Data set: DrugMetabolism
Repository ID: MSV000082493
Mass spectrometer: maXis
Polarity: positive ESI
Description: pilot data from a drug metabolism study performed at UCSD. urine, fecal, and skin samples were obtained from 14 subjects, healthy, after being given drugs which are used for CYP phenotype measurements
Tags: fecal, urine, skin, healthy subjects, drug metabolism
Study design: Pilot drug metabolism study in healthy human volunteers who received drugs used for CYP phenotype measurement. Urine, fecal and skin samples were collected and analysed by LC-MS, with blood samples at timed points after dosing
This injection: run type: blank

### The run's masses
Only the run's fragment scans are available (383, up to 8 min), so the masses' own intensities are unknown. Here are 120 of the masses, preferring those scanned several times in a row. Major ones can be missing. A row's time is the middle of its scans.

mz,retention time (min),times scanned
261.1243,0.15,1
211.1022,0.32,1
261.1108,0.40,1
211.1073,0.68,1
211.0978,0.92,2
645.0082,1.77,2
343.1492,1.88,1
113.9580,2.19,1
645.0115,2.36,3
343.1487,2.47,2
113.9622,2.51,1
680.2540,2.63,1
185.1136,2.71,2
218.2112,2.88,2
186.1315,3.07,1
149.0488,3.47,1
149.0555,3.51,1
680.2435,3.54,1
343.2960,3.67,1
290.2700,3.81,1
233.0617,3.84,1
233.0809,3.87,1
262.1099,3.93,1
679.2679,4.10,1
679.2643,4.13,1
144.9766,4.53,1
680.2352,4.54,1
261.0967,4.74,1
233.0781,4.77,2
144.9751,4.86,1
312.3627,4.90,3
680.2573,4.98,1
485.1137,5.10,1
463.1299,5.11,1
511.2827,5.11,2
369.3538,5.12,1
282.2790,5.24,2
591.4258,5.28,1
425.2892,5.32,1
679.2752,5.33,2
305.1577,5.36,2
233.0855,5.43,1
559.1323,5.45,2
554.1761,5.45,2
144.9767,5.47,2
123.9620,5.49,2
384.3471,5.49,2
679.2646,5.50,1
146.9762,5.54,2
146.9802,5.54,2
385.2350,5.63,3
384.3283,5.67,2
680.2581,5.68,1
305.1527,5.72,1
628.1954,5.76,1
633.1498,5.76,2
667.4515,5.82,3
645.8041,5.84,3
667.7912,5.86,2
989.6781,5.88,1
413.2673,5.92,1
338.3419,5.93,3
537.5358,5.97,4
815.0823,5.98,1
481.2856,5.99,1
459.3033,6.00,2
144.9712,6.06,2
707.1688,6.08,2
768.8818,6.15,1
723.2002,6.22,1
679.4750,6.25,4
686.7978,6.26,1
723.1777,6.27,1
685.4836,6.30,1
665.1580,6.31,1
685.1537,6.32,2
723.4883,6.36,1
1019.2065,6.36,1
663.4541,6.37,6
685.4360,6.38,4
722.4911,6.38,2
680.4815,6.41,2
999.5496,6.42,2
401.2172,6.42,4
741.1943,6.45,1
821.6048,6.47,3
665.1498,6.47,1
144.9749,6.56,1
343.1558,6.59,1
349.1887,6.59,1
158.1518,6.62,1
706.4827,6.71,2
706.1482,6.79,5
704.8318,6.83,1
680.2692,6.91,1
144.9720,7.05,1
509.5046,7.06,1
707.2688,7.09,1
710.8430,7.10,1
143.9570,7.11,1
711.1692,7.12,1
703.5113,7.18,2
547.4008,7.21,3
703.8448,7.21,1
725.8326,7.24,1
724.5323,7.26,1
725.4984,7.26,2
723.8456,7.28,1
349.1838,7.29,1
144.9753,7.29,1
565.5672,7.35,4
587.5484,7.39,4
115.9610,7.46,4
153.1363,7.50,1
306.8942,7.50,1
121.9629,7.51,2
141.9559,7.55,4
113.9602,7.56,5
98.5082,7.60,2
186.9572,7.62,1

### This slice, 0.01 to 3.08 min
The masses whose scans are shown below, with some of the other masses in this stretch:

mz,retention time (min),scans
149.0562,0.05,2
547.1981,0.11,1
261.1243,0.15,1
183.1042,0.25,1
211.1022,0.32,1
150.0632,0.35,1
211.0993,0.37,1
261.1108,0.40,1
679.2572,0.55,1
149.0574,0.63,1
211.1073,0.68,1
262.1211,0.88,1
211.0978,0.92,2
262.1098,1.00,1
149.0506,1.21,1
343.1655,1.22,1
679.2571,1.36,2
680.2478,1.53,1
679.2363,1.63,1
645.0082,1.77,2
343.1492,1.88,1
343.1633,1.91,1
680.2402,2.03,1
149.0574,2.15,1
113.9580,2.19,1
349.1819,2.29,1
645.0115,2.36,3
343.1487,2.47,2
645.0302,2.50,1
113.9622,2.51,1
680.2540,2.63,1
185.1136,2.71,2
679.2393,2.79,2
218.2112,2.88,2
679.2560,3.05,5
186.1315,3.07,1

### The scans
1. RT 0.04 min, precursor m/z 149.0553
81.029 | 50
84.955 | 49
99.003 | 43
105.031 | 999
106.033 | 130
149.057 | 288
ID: Ion formula probably C4H9N2O4+. This scan alone may not settle the call.

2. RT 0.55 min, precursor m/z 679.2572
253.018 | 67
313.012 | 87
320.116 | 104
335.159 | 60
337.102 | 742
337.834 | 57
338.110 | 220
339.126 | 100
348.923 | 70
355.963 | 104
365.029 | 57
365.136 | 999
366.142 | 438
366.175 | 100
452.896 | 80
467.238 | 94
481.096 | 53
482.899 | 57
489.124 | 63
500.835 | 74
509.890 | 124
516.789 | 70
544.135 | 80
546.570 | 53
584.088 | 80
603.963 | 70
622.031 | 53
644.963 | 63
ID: Tentative formulas, best first: C26H48O18P+, score 0.09. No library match.

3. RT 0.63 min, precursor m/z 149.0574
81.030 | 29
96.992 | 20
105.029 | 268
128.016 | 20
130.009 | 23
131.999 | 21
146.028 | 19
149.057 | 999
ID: Peaks explained: 105.029 C5H6NaO+, 81.030 C3H6NaO+. Ion formula probably C7H10NaO2+.

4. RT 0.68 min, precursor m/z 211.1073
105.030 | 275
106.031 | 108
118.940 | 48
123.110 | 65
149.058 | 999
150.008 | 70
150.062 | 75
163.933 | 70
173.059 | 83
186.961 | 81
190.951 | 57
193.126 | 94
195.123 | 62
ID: Tentative formulas, best first: C10H15N2O3+, score 0.11. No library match.

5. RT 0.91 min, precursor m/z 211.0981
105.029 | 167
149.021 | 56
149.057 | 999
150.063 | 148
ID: Ion formula C11H15O4+; adduct and structure open. This scan alone may not settle the call. Some main peaks are unassigned, so the spectrum may be mixed.

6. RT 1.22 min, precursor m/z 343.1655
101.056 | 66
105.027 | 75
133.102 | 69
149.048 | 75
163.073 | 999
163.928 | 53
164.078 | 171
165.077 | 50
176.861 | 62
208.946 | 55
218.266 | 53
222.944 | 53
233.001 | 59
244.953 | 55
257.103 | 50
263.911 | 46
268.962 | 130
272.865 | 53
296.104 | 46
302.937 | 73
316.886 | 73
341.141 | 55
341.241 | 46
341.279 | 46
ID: Ion formula probably C19H23N2O4+.

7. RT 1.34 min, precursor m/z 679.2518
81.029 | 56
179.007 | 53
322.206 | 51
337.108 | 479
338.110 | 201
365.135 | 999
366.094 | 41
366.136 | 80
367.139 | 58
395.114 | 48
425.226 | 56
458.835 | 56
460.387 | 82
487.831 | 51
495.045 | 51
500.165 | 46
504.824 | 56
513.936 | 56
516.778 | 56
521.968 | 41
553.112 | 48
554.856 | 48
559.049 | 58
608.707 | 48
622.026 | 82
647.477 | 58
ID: Ion formula probably C35H35N8O5S+. This scan alone may not settle the call.
Candidates for C35H34N8O5S [M+H]+, with the chance of each:
0.07 [C-]#[N+]C(=Cc1cc2c(s1)-c1ccc(N(C)CCOC(=O)NCc3ccc(COc4nc(N)nc5nc[nH]c45)cc3)cc1C2(C)C)C(=O)OC
0.03 COC(=O)C(C#N)=Cc1cc2c(s1)-c1ccc(N(C)CCOC(=O)NCc3ccc(COc4nc(N)nc5nc[nH]c45)cc3)cc1C2(C)C
0.90 not listed

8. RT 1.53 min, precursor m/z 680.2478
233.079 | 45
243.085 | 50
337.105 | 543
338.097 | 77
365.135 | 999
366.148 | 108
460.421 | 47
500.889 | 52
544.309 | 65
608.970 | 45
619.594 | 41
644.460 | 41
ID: Tentative formulas, best first: C39H38NO10+, score 0.17. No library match.

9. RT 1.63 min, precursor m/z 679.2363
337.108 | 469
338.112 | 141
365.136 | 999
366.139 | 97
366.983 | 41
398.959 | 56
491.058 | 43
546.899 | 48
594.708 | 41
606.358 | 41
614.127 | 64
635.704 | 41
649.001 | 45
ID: Ion formula probably C35H35N8O5S+. This scan alone may not settle the call.
Candidates for C35H34N8O5S [M+H]+, with the chance of each:
0.09 [C-]#[N+]C(=Cc1cc2c(s1)-c1ccc(N(C)CCOC(=O)NCc3ccc(COc4nc(N)nc5nc[nH]c45)cc3)cc1C2(C)C)C(=O)OC
0.04 COC(=O)C(C#N)=Cc1cc2c(s1)-c1ccc(N(C)CCOC(=O)NCc3ccc(COc4nc(N)nc5nc[nH]c45)cc3)cc1C2(C)C
0.87 not listed

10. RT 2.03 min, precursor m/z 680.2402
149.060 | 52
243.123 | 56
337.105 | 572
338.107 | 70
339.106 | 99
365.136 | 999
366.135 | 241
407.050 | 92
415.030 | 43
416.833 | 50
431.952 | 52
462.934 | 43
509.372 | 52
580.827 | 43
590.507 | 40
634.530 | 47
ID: Tentative formulas, best first: C28H42NO18+, score 0.31. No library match.

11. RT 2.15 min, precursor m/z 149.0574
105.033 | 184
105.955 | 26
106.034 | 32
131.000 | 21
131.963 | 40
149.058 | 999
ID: Ion formula probably C7H10NaO2+. This scan alone may not settle the call.

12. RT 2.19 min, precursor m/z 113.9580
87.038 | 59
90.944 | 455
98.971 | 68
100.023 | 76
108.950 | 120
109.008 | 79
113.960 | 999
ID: Reads as inorganic or metal-containing ion. This scan alone may not settle the call.

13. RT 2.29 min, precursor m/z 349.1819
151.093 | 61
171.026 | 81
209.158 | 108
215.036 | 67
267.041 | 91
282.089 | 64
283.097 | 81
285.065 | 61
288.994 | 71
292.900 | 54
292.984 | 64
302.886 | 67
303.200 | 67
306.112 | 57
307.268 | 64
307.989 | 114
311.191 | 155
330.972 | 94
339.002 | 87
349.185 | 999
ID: Ion formula probably C14H30NaO8+. Another ion of the same compound would help confirm this.

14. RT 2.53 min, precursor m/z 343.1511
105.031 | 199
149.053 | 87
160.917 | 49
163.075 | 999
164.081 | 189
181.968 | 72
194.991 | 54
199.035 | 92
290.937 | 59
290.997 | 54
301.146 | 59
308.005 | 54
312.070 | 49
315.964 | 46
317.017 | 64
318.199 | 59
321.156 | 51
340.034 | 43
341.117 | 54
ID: Likely Di(propylene glycol) dibenzoate, CC(COCC(C)OC(=O)c1ccccc1)OC(=O)c1ccccc1 (C20H22O5, [M+H]+). This scan alone may not settle the call.
Candidates for C20H22O5 [M+H]+, with the chance of each:
0.72 Di(propylene glycol) dibenzoate, CC(COCC(C)OC(=O)c1ccccc1)OC(=O)c1ccccc1
0.05 2-(2-benzoyloxypropoxy)propyl benzoate, CC(COC(=O)c1ccccc1)OCC(C)OC(=O)c1ccccc1
0.05 3-(3-benzoyloxypropoxy)propyl benzoate, O=C(OCCCOCCCOC(=O)c1ccccc1)c1ccccc1
0.18 not listed

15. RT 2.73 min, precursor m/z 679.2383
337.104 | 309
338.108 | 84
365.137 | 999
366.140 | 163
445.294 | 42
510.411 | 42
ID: Tentative formulas, best first: C29H43O18+, score 0.12. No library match.

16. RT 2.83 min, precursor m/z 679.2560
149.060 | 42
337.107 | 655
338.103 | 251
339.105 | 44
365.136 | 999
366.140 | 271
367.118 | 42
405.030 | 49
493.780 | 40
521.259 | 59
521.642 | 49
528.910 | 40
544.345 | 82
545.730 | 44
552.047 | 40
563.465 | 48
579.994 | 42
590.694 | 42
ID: Ion formula probably C38H40NaO10+. Another ion of the same compound would help confirm this.

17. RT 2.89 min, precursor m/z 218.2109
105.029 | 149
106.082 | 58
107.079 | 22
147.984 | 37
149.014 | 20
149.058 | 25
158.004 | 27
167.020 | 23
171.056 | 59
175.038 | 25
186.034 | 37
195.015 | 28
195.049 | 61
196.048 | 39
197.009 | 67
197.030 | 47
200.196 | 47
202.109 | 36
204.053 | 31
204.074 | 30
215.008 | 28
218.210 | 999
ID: Ion formula probably C12H28NO2+. This scan alone may not settle the call.

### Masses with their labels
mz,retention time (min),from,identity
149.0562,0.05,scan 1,tentatively C4H9N2O4+
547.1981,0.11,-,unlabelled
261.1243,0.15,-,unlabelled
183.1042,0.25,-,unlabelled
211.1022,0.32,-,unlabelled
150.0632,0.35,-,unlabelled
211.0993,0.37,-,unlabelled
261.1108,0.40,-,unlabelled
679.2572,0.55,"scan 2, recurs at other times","unlabelled (perhaps background, or a peak's tail)"
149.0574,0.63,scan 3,tentatively C7H10NaO2+
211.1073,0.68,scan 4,unlabelled
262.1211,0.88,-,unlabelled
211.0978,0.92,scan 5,probably C11H15O4+ (the spectrum may be mixed)
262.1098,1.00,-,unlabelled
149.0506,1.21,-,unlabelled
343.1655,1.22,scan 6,tentatively C19H23N2O4+
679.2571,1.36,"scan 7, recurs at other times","tentatively C35H35N8O5S+ (perhaps background, or a peak's tail)"
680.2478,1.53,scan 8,unlabelled
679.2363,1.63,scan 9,tentatively C35H35N8O5S+
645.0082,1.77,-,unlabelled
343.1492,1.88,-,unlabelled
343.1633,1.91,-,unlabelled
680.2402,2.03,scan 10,unlabelled
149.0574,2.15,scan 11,tentatively C7H10NaO2+
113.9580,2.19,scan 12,probably an inorganic or metal-containing ion
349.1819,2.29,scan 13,tentatively C14H30NaO8+
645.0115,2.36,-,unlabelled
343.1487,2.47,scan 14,"likely Di(propylene glycol) dibenzoate, C20H22O5 [M+H]+, usually a lab contaminant"
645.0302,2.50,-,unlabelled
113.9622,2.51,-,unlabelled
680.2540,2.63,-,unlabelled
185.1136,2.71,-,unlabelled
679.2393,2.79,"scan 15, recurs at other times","unlabelled (perhaps background, or a peak's tail)"
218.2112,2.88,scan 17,tentatively C12H28NO2+
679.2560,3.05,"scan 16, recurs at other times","tentatively C38H40NaO10+ (perhaps background, or a peak's tail)"
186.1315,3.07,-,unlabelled